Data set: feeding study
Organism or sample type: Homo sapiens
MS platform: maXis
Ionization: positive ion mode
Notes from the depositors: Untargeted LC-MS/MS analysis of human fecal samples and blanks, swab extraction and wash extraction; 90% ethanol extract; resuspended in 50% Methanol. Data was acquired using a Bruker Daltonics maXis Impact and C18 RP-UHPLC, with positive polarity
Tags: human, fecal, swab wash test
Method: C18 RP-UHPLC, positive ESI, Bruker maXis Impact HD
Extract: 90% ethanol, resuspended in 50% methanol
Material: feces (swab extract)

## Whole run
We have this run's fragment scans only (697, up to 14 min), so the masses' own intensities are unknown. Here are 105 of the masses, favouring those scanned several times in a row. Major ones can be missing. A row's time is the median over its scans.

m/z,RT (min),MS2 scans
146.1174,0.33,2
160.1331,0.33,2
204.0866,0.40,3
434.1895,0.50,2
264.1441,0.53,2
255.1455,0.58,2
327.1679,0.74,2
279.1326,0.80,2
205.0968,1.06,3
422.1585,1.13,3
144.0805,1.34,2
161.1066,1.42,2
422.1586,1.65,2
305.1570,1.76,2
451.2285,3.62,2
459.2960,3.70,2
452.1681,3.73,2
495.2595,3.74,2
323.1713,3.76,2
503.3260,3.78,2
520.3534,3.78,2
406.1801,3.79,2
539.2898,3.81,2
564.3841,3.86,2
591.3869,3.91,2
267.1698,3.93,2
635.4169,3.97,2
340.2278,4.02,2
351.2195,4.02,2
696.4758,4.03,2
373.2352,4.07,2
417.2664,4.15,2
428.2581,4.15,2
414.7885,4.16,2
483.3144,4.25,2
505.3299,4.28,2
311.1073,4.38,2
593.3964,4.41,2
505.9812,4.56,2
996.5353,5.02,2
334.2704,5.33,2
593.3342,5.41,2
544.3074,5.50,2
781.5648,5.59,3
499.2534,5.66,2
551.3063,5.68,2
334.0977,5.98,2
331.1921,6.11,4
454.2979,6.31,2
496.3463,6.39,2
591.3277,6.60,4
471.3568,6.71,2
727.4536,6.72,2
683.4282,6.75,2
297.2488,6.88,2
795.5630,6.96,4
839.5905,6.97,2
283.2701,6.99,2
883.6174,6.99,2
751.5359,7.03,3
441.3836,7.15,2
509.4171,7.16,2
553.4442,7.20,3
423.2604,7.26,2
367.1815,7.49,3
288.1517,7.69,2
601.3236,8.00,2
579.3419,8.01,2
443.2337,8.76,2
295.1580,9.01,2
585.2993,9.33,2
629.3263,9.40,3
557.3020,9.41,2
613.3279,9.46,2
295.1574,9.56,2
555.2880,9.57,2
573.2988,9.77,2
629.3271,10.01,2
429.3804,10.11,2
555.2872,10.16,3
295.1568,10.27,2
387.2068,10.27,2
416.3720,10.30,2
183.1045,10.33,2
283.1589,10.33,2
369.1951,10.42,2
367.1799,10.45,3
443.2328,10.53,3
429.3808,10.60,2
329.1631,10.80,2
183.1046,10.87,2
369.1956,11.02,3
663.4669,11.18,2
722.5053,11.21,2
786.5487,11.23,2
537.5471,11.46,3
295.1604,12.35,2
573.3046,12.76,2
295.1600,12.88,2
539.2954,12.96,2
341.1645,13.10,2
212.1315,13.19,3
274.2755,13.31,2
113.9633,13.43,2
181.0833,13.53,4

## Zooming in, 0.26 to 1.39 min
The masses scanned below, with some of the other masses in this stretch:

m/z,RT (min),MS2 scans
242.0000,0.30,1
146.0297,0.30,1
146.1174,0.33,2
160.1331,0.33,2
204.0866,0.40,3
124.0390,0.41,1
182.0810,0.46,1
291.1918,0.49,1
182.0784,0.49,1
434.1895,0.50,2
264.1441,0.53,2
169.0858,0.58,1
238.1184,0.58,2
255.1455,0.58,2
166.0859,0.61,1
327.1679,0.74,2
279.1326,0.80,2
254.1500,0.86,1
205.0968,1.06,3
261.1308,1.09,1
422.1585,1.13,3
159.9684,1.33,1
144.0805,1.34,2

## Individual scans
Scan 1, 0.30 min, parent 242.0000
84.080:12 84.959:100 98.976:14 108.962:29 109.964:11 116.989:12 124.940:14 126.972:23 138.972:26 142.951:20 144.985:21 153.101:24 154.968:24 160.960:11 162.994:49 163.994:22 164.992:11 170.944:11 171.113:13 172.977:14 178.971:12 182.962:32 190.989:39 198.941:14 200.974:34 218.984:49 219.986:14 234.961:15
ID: Likely inorganic or metal-containing ion.

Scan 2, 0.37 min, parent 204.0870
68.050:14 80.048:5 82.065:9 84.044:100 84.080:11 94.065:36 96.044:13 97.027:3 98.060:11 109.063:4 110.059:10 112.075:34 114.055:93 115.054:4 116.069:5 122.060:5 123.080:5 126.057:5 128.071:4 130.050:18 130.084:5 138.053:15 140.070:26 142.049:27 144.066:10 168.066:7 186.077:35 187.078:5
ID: [M+H]+ of C8H13NO5; best candidate, uncertain: 1-(2,3-dihydroxypropyl)-5-oxopyrrolidine-2-carboxylic acid, O=C(O)C1CCC(=O)N1CC(O)CO. Likely class: Carboxylic acids and derivatives.
Ranked candidates for C8H13NO5 [M+H]+: 1-(2,3-dihydroxypropyl)-5-oxopyrrolidine-2-carboxylic acid, O=C(O)C1CCC(=O)N1CC(O)CO, p=0.51; 3-hydroxy-2-(4-hydroxy-2-oxopyrrolidin-1-yl)butanoic acid, CC(O)C(C(=O)O)N1CC(O)CC1=O, p=0.04; O=C(O)CN1C(=O)CCC1C(O)CO (in silico), p=0.03; something else, p=0.42
Assigned peaks: m/z 186.077 C8H12NO4+ (loss of H2O); m/z 168.066 C8H10NO3+ (loss of 2 H2O); m/z 144.066 C6H10NO3+ (loss of C2H4O2); m/z 142.049 C6H8NO3+ (loss of C2H6O2); m/z 140.070 C7H10NO2+ (loss of CH2O2 + H2O); m/z 138.053 C7H8NO2+; m/z 130.050 C5H8NO3+ (loss of C3H6O2); m/z 122.060 C7H8NO+; m/z 116.069 C5H10NO2+ (loss of C3H4O3); m/z 114.055 C5H8NO2+ (loss of C3H6O3); m/z 112.075 C6H10NO+ (loss of C2H4O4); m/z 110.059 C6H8NO+ (loss of C2H6O4); m/z 98.060 C5H8NO+ (loss of C3H6O4); m/z 96.044 C5H6NO+ (loss of C3H8O4); m/z 94.065 C6H8N+ (loss of C2H6O5); m/z 84.080 C5H10N+ (loss of C3H4O5); m/z 84.044 C4H6NO+ (loss of C4H8O4); m/z 82.065 C5H8N+ (loss of C3H6O5); m/z 80.048 C5H6N+ (loss of C3H8O5); m/z 68.050 C4H6N+ (loss of C4H8O5)

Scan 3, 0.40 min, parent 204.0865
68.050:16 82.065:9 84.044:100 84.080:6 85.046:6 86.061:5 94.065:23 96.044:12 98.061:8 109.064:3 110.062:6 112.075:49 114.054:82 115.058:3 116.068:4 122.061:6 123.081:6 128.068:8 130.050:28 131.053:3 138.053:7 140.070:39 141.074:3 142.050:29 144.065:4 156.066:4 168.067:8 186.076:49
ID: [M+H]+ of C8H13NO5; best candidate, uncertain: 1-(2,3-dihydroxypropyl)-5-oxopyrrolidine-2-carboxylic acid, O=C(O)C1CCC(=O)N1CC(O)CO. Likely class: Carboxylic acids and derivatives.
Ranked candidates for C8H13NO5 [M+H]+: 1-(2,3-dihydroxypropyl)-5-oxopyrrolidine-2-carboxylic acid, O=C(O)C1CCC(=O)N1CC(O)CO, p=0.52; 3-hydroxy-2-(4-hydroxy-2-oxopyrrolidin-1-yl)butanoic acid, CC(O)C(C(=O)O)N1CC(O)CC1=O, p=0.04; O=C(O)CN1C(=O)CCC1C(O)CO (in silico), p=0.03; something else, p=0.41
Assigned peaks: m/z 186.076 C8H12NO4+ (loss of H2O); m/z 168.067 C8H10NO3+ (loss of 2 H2O); m/z 144.065 C6H10NO3+ (loss of C2H4O2); m/z 142.050 C6H8NO3+ (loss of C2H6O2); m/z 140.070 C7H10NO2+ (loss of CH2O2 + H2O); m/z 138.053 C7H8NO2+; m/z 130.050 C5H8NO3+ (loss of C3H6O2); m/z 122.061 C7H8NO+; m/z 114.054 C5H8NO2+ (loss of C3H6O3); m/z 112.075 C6H10NO+ (loss of C2H4O4); m/z 98.061 C5H8NO+ (loss of C3H6O4); m/z 96.044 C5H6NO+ (loss of C3H8O4); m/z 94.065 C6H8N+ (loss of C2H6O5); m/z 86.061 C4H8NO+ (loss of C4H6O4); m/z 84.080 C5H10N+ (loss of C3H4O5); m/z 84.044 C4H6NO+ (loss of C4H8O4); m/z 82.065 C5H8N+ (loss of C3H6O5); m/z 68.050 C4H6N+ (loss of C4H8O5)

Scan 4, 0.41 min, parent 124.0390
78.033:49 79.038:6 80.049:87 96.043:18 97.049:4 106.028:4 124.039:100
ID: Likely nicotinic acid, O=C(O)c1cccnc1 (C6H5NO2, [M+H]+). Likely class: Pyridines and derivatives.
Ranked candidates for C6H5NO2 [M+H]+: nicotinic acid, O=C(O)c1cccnc1, p=0.89; something else, p=0.11
Assigned peaks: m/z 124.039 precursor; m/z 106.028 C6H4NO+ (loss of H2O); m/z 96.043 C5H6NO+ (loss of CO); m/z 80.049 C5H6N+ (loss of CO2); m/z 78.033 C5H4N+ (loss of CH2O2)

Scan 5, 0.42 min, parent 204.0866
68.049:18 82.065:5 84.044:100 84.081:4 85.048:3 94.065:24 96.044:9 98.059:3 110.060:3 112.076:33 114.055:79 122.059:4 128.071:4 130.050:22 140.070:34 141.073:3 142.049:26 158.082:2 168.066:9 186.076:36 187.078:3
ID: [M+H]+ of C8H13NO5; best candidate, uncertain: 1-(2,3-dihydroxypropyl)-5-oxopyrrolidine-2-carboxylic acid, O=C(O)C1CCC(=O)N1CC(O)CO. Likely class: Carboxylic acids and derivatives.
Ranked candidates for C8H13NO5 [M+H]+: 1-(2,3-dihydroxypropyl)-5-oxopyrrolidine-2-carboxylic acid, O=C(O)C1CCC(=O)N1CC(O)CO, p=0.52; 3-hydroxy-2-(4-hydroxy-2-oxopyrrolidin-1-yl)butanoic acid, CC(O)C(C(=O)O)N1CC(O)CC1=O, p=0.04; O=C(O)CN1C(=O)CCC1C(O)CO (in silico), p=0.03; something else, p=0.41
Assigned peaks: m/z 186.076 C8H12NO4+ (loss of H2O); m/z 168.066 C8H10NO3+ (loss of 2 H2O); m/z 142.049 C6H8NO3+ (loss of C2H6O2); m/z 140.070 C7H10NO2+ (loss of CH2O2 + H2O); m/z 130.050 C5H8NO3+ (loss of C3H6O2); m/z 128.071 C6H10NO2+ (loss of C2H4O3); m/z 122.059 C7H8NO+; m/z 114.055 C5H8NO2+ (loss of C3H6O3); m/z 112.076 C6H10NO+ (loss of C2H4O4); m/z 96.044 C5H6NO+ (loss of C3H8O4); m/z 94.065 C6H8N+ (loss of C2H6O5); m/z 84.044 C4H6NO+ (loss of C4H8O4); m/z 82.065 C5H8N+ (loss of C3H6O5); m/z 68.049 C4H6N+ (loss of C4H8O5)

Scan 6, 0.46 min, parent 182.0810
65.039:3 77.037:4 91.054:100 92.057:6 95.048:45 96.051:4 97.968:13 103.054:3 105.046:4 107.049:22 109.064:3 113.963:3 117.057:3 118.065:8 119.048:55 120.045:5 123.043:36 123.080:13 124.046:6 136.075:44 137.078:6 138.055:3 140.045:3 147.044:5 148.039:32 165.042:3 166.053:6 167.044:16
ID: Likely Tyrosine, NC(Cc1ccc(O)cc1)C(=O)O (C9H11NO3, [M+H]+). Likely class: Carboxylic acids and derivatives.
Ranked candidates for C9H11NO3 [M+H]+: Tyrosine, NC(Cc1ccc(O)cc1)C(=O)O, p=0.86; something else, p=0.14
Assigned peaks: m/z 148.039 C8H6NO2+; m/z 147.044 C9H7O2+ (loss of H2O + NH3); m/z 136.075 C8H10NO+ tyrosine immonium; m/z 123.043 C7H7O2+ (loss of C2H5NO); m/z 120.045 C7H6NO+ (loss of C2H6O2); m/z 119.048 C8H7O+ (loss of CH5NO2); m/z 118.065 C8H8N+ (loss of CH2O2 + H2O); m/z 107.049 C7H7O+ hydroxybenzyl; m/z 95.048 C6H7O+ (*c1ccc(O)cc1); m/z 91.054 C7H7+ benzyl/tropylium; m/z 77.037 C6H5+ phenyl

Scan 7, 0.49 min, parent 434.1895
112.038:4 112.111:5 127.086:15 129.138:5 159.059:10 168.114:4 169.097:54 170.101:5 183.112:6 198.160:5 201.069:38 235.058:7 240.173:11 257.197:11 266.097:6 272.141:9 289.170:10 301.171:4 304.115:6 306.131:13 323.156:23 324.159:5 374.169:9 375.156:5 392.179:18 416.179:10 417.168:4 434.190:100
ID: Likely formula C17H31N5O4S2 ([M+H]+, ion C17H32N5O4S2+). Likely class: Carboxylic acids and derivatives.
Assigned peaks: m/z 434.190 precursor; m/z 416.179 C17H30N5O3S2+ (loss of H2O); m/z 392.179 C15H30N5O3S2+ (loss of C2H2O); m/z 374.169 C15H28N5O2S2+ (loss of C2H4O2); m/z 306.131 C12H24N3O2S2+ (loss of C5H8N2O2); m/z 304.115 C12H22N3O2S2+ (loss of C5H10N2O2); m/z 301.171 C13H25N4O2S+ (loss of C4H7NO2S); m/z 289.170 C12H25N4O2S+ (loss of C5H7NO2S); m/z 257.197 C12H25N4O2+ (loss of C5H7NO2S2); m/z 240.173 C12H22N3O2+ (loss of C5H10N2O2S2); m/z 198.160 C10H20N3O+; m/z 183.112 C9H15N2O2+; m/z 169.097 C8H13N2O2+; m/z 159.059 C6H11N2OS+; m/z 129.138 C7H17N2+; m/z 127.086 C6H11N2O+; m/z 112.111 C7H14N+; m/z 112.038 C5H6NO2+

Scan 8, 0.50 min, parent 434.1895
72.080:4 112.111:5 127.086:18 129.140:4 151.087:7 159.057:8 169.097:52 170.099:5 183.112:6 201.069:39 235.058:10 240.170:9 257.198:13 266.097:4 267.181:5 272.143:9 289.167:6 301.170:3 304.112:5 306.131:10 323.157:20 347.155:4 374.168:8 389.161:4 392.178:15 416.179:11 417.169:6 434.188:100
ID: Likely formula C17H31N5O4S2 ([M+H]+, ion C17H32N5O4S2+). A better scan would help confirm this.
Assigned peaks: m/z 434.188 precursor; m/z 416.179 C17H30N5O3S2+ (loss of H2O); m/z 392.178 C15H30N5O3S2+ (loss of C2H2O); m/z 374.168 C15H28N5O2S2+ (loss of C2H4O2); m/z 323.157 C12H27N4O2S2+ (loss of C5H5NO2); m/z 306.131 C12H24N3O2S2+ (loss of C5H8N2O2); m/z 301.170 C13H25N4O2S+ (loss of C4H7NO2S); m/z 272.143 C12H22N3O2S+ (loss of C5H10N2O2S); m/z 267.181 C13H23N4O2+ (loss of C4H9NO2S2); m/z 257.198 C12H25N4O2+ (loss of C5H7NO2S2); m/z 240.170 C12H22N3O2+ (loss of C5H10N2O2S2); m/z 183.112 C9H15N2O2+; m/z 169.097 C8H13N2O2+; m/z 151.087 C8H11N2O+; m/z 129.140 C7H17N2+; m/z 127.086 C6H11N2O+; m/z 112.111 C7H14N+; m/z 72.080 C4H10N+

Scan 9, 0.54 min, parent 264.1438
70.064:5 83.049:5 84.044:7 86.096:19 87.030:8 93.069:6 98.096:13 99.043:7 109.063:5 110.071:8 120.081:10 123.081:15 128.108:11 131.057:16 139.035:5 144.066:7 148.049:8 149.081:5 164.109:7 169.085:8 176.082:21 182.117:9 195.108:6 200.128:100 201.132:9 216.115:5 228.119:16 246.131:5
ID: Likely formula C11H21NO6 ([M+H]+, ion C11H22NO6+). A better scan would help confirm this.
Ranked candidates for C11H21NO6 [M+H]+: CC(C)CC(NCC(=O)C(O)C(O)CO)C(=O)O, p=0.17; CC(C)CC(NCC1(O)OCC(O)C1O)C(=O)O (in silico), p=0.15; something else, p=0.68
Assigned peaks: m/z 246.131 C11H20NO5+ (loss of H2O); m/z 200.128 C10H18NO3+ (loss of CH2O2 + H2O); m/z 182.117 C10H16NO2+; m/z 169.085 C9H13O3+; m/z 164.109 C10H14NO+; m/z 149.081 C6H13O4+ (loss of C5H9NO2); m/z 144.066 C6H10NO3+ (loss of C5H12O3); m/z 128.108 C7H14NO+ (loss of C4H8O5); m/z 120.081 C8H10N+; m/z 99.043 C5H7O2+ (loss of C6H15NO4); m/z 98.096 C6H12N+ (loss of C5H10O6); m/z 93.069 C7H9+; m/z 86.096 C5H12N+ (loss of C6H10O6); m/z 84.044 C4H6NO+ (loss of C7H16O5); m/z 83.049 C5H7O+ (loss of C6H15NO5); m/z 70.064 C4H8N+ (loss of C7H14O6)

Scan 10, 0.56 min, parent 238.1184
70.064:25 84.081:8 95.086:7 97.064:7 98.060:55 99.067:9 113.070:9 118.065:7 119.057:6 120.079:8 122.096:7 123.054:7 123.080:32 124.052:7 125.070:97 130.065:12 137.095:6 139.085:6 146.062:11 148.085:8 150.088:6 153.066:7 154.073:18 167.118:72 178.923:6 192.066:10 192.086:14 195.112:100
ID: Ion formula probably C11H16N3O3+.
Assigned peaks: m/z 195.112 C10H15N2O2+ (loss of HNCO); m/z 192.066 C10H10NO3+ (loss of CH6N2); m/z 167.118 C9H15N2O+ (loss of C2HNO2); m/z 153.066 C7H9N2O2+ (loss of C4H7NO); m/z 150.088 C4H12N3O3+ (loss of C7H4); m/z 148.085 C8H10N3+ (loss of C3H6O3); m/z 146.062 C9H8NO+ (loss of C2H8N2O2); m/z 139.085 C7H11N2O+ (loss of C4H5NO2); m/z 130.065 C9H8N+ (loss of C2H8N2O3); m/z 125.070 C6H9N2O+ (loss of C5H7NO2); m/z 123.054 C6H7N2O+ (loss of C5H9NO2); m/z 122.096 C8H12N+ (loss of C3H4N2O3); m/z 118.065 C8H8N+ (loss of C3H8N2O3); m/z 113.070 C5H9N2O+ (loss of C6H7NO2); m/z 98.060 C5H8NO+ (loss of C6H8N2O2); m/z 97.064 C6H9O+ (loss of C5H7N3O2); m/z 95.086 C7H11+ (loss of C4H5N3O3); m/z 84.081 C5H10N+ (loss of C6H6N2O3); m/z 70.064 C4H8N+ (loss of C7H8N2O3)

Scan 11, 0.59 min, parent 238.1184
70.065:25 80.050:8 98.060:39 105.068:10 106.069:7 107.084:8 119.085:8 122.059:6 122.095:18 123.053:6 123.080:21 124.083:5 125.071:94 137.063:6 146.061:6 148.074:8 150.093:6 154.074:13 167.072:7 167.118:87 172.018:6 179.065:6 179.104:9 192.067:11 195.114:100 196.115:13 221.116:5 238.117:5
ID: Ion formula probably C11H16N3O3+.
Assigned peaks: m/z 238.117 precursor; m/z 195.114 C10H15N2O2+ (loss of HNCO); m/z 192.067 C10H10NO3+ (loss of CH6N2); m/z 167.118 C9H15N2O+ (loss of C2HNO2); m/z 167.072 C9H11O3+ (loss of C2H5N3); m/z 150.093 C9H12NO+ (loss of C2H4N2O2); m/z 148.074 C9H10NO+ (loss of C2H6N2O2); m/z 146.061 C9H8NO+ (loss of C2H8N2O2); m/z 125.071 C6H9N2O+ (loss of C5H7NO2); m/z 123.053 C6H7N2O+ (loss of C5H9NO2); m/z 122.095 C8H12N+ (loss of C3H4N2O3); m/z 122.059 C7H8NO+ (loss of C4H8N2O2); m/z 119.085 C9H11+ (loss of C2H5N3O3); m/z 107.084 C8H11+ (loss of C3H5N3O3); m/z 105.068 C8H9+ (loss of C3H7N3O3); m/z 98.060 C5H8NO+ (loss of C6H8N2O2); m/z 80.050 C5H6N+ (loss of C6H10N2O3); m/z 70.065 C4H8N+ (loss of C7H8N2O3)

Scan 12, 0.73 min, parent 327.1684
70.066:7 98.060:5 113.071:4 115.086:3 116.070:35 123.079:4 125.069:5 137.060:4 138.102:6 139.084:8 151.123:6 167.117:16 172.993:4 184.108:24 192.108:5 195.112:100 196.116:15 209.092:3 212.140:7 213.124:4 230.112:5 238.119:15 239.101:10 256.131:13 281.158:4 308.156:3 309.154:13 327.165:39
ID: Likely formula C14H22N4O5 ([M+H]+, ion C14H23N4O5+).
Ranked candidates for C14H22N4O5 [M+H]+: Pro-Asn-Pro, NC(=O)CC(NC(=O)C1CCCN1)C(=O)N1CCCC1C(=O)O, p=0.05; Asn-Pro-Pro, NC(=O)CC(N)C(=O)N1CCCC1C(=O)N1CCCC1C(=O)O, p=0.05; something else, p=0.90
Assigned peaks: m/z 327.165 precursor; m/z 309.154 C14H21N4O4+ (loss of H2O); m/z 239.101 C11H15N2O4+ (loss of C3H8N2O); m/z 238.119 C11H16N3O3+ (loss of C3H7NO2); m/z 230.112 C9H16N3O4+ (loss of C5H7NO); m/z 195.112 C10H15N2O2+ (loss of C4H8N2O3); m/z 184.108 C8H14N3O2+ (loss of C6H9NO3); m/z 167.117 C9H15N2O+ (loss of C5H8N2O4); m/z 151.123 C9H15N2+ (loss of C5H8N2O5); m/z 139.084 C7H11N2O+ (loss of C7H12N2O4); m/z 138.102 C7H12N3+ (loss of C7H11NO5); m/z 125.069 C6H9N2O+; m/z 116.070 C5H10NO2+; m/z 98.060 C5H8NO+; m/z 70.066 C4H8N+

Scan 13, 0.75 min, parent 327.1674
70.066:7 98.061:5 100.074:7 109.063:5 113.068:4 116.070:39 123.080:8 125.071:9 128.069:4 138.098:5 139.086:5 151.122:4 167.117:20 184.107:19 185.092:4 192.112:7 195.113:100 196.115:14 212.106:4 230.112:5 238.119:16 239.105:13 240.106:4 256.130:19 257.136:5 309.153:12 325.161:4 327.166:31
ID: Likely formula C14H22N4O5 ([M+H]+, ion C14H23N4O5+).
Ranked candidates for C14H22N4O5 [M+H]+: Pro-Asn-Pro, NC(=O)CC(NC(=O)C1CCCN1)C(=O)N1CCCC1C(=O)O, p=0.05; Asn-Pro-Pro, NC(=O)CC(N)C(=O)N1CCCC1C(=O)N1CCCC1C(=O)O, p=0.05; something else, p=0.90
Assigned peaks: m/z 309.153 C14H21N4O4+ (loss of H2O); m/z 256.130 C11H18N3O4+ (loss of C3H5NO); m/z 238.119 C11H16N3O3+ (loss of C3H7NO2); m/z 230.112 C9H16N3O4+ (loss of C5H7NO); m/z 195.113 C10H15N2O2+ (loss of C4H8N2O3); m/z 192.112 C10H14N3O+ (loss of C4H9NO4); m/z 184.107 C8H14N3O2+ (loss of C6H9NO3); m/z 167.117 C9H15N2O+ (loss of C5H8N2O4); m/z 151.122 C9H15N2+ (loss of C5H8N2O5); m/z 139.086 C7H11N2O+ (loss of C7H12N2O4); m/z 125.071 C6H9N2O+; m/z 116.070 C5H10NO2+; m/z 100.074 C5H10NO+; m/z 98.061 C5H8NO+; m/z 70.066 C4H8N+

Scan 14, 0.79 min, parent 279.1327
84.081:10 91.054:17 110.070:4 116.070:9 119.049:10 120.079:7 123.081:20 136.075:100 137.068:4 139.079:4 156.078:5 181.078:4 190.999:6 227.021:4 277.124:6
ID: Tentatively tyrosyl-proline, NC(Cc1ccc(O)cc1)C(=O)N1CCCC1C(=O)O or a related isomer (C14H18N2O4, [M+H]+). Likely class: Carboxylic acids and derivatives.
Assigned peaks: m/z 136.075 C8H10NO+ (loss of C6H9NO3); m/z 119.049 C8H7O+ (loss of C6H12N2O3); m/z 116.070 C5H10NO2+ (loss of C9H9NO2); m/z 91.054 C7H7+ (loss of C7H12N2O4); m/z 84.081 C5H10N+ (loss of C9H9NO4)

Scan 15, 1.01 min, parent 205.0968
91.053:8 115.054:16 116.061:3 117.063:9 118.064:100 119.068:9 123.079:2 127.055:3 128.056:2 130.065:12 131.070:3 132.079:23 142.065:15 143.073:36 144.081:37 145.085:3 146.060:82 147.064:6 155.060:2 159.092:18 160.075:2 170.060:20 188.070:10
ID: Likely Tryptophan, NC(Cc1c[nH]c2ccccc12)C(=O)O (C11H12N2O2, [M+H]+). Likely class: Indoles and derivatives.
Ranked candidates for C11H12N2O2 [M+H]+: Tryptophan, NC(Cc1c[nH]c2ccccc12)C(=O)O, p=0.72; something else, p=0.28
Assigned peaks: m/z 188.070 C11H10NO2+ (loss of NH3); m/z 170.060 C11H8NO+ (loss of H2O + NH3); m/z 159.092 C10H11N2+ tryptophan immonium; m/z 146.060 C9H8NO+ (loss of C2H5NO); m/z 144.081 C10H10N+ (loss of CH3NO2); m/z 142.065 C10H8N+ (loss of CH5NO2); m/z 132.079 C9H10N+ (*Cc1c[nH]c2ccccc12); m/z 130.065 C9H8N+ indolylmethyl (quinolinium); m/z 118.064 C8H8N+ (*c1c[nH]c2ccccc12); m/z 115.054 C9H7+ (loss of C2H6N2O2); m/z 91.053 C7H7+ (loss of C4H6N2O2)

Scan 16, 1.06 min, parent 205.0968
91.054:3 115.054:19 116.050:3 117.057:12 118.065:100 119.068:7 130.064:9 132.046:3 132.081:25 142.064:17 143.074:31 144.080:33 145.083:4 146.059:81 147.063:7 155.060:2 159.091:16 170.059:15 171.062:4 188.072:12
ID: Likely Tryptophan, NC(Cc1c[nH]c2ccccc12)C(=O)O (C11H12N2O2, [M+H]+). Likely class: Indoles and derivatives.
Ranked candidates for C11H12N2O2 [M+H]+: Tryptophan, NC(Cc1c[nH]c2ccccc12)C(=O)O, p=0.72; something else, p=0.28
Assigned peaks: m/z 188.072 C11H10NO2+ (loss of NH3); m/z 170.059 C11H8NO+ (loss of H2O + NH3); m/z 159.091 C10H11N2+ tryptophan immonium; m/z 146.059 C9H8NO+ (loss of C2H5NO); m/z 144.080 C10H10N+ (loss of CH3NO2); m/z 142.064 C10H8N+ (loss of CH5NO2); m/z 132.081 C9H10N+ (*Cc1c[nH]c2ccccc12); m/z 130.064 C9H8N+ indolylmethyl (quinolinium); m/z 118.065 C8H8N+ (*c1c[nH]c2ccccc12); m/z 115.054 C9H7+ (loss of C2H6N2O2)

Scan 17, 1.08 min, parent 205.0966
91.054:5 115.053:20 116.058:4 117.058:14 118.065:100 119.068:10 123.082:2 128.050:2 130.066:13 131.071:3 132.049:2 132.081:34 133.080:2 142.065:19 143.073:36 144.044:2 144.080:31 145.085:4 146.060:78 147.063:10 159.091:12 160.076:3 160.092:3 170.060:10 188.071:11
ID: Likely Tryptophan, NC(Cc1c[nH]c2ccccc12)C(=O)O (C11H12N2O2, [M+H]+). Likely class: Indoles and derivatives.
Ranked candidates for C11H12N2O2 [M+H]+: Tryptophan, NC(Cc1c[nH]c2ccccc12)C(=O)O, p=0.72; something else, p=0.28
Assigned peaks: m/z 188.071 C11H10NO2+ (loss of NH3); m/z 170.060 C11H8NO+ (loss of H2O + NH3); m/z 159.091 C10H11N2+ tryptophan immonium; m/z 146.060 C9H8NO+ (loss of C2H5NO); m/z 144.080 C10H10N+ (loss of CH3NO2); m/z 142.065 C10H8N+ (loss of CH5NO2); m/z 132.081 C9H10N+ (*Cc1c[nH]c2ccccc12); m/z 130.066 C9H8N+ indolylmethyl (quinolinium); m/z 118.065 C8H8N+ (*c1c[nH]c2ccccc12); m/z 115.053 C9H7+ (loss of C2H6N2O2); m/z 91.054 C7H7+ (loss of C4H6N2O2)

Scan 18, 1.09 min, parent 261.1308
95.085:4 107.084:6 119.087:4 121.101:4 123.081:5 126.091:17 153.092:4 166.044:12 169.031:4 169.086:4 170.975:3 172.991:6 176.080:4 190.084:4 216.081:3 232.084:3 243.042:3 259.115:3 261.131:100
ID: Ion formula probably C10H22NaO6+. This ion alone may not settle the call.

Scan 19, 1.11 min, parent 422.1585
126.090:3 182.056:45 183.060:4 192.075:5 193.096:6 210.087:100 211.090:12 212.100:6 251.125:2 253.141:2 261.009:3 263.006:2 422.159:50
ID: Likely formula C19H24ClN5O4 ([M+H]+, ion C19H25ClN5O4+). Likely class: Diazinanes.
Ranked candidates for C19H24ClN5O4 [M+H]+: O=c1n(CCCN2CCN(c3ccc(O)c(Cl)c3)CC2)nc2n1C=CC(O)C2O, p=0.50; something else, p=0.50
Assigned peaks: m/z 422.159 precursor; m/z 212.100 C9H14N3O3+; m/z 193.096 C10H13N2O2+; m/z 192.075 C9H10N3O2+

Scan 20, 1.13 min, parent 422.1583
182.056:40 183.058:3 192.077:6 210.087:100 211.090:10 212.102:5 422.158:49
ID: [M+H]+ of C19H24ClN5O4; best candidate, uncertain: O=c1n(CCCN2CCN(c3ccc(O)c(Cl)c3)CC2)nc2n1C=CC(O)C2O. Likely class: Diazinanes.
Ranked candidates for C19H24ClN5O4 [M+H]+: O=c1n(CCCN2CCN(c3ccc(O)c(Cl)c3)CC2)nc2n1C=CC(O)C2O, p=0.50; something else, p=0.50
Assigned peaks: m/z 422.158 precursor; m/z 212.102 C9H14N3O3+

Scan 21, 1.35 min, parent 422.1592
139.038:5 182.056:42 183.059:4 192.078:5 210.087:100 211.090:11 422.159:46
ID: [M+H]+ of C19H24ClN5O4; best candidate, uncertain: O=c1n(CCCN2CCN(c3ccc(O)c(Cl)c3)CC2)nc2n1C=CC(O)C2O. Likely class: Diazinanes.
Ranked candidates for C19H24ClN5O4 [M+H]+: O=c1n(CCCN2CCN(c3ccc(O)c(Cl)c3)CC2)nc2n1C=CC(O)C2O, p=0.50; something else, p=0.50

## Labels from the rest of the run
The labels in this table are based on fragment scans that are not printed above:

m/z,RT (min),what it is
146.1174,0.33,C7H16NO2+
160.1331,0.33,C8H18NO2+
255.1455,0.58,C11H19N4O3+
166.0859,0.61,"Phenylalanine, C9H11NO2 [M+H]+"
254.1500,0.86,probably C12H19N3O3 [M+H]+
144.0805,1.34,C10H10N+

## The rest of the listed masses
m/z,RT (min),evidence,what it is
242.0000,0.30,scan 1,probably an inorganic or metal-containing ion
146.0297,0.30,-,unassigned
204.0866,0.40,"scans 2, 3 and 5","tentatively 1-(2,3-dihydroxypropyl)-5-oxopyrrolidine-2-carboxylic acid, C8H13NO5 [M+H]+"
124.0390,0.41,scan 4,"likely nicotinic acid, C6H5NO2 [M+H]+"
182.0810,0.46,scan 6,"likely Tyrosine, C9H11NO3 [M+H]+"
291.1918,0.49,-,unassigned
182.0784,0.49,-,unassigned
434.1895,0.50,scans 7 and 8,probably C17H31N5O4S2 [M+H]+
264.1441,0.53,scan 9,probably C11H21NO6 [M+H]+
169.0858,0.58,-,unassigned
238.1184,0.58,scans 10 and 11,tentatively C11H16N3O3+
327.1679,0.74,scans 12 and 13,probably C14H22N4O5 [M+H]+
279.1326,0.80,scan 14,"tentatively tyrosyl-proline or an isomer, C14H18N2O4 [M+H]+"
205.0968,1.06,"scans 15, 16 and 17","likely Tryptophan, C11H12N2O2 [M+H]+"
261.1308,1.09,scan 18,tentatively C10H22NaO6+
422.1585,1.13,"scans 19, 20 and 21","tentatively O=c1n(CCCN2CCN(c3ccc(O)c(Cl)c3)CC2)nc2n1C=CC(O)C2O, C19H24ClN5O4 [M+H]+"
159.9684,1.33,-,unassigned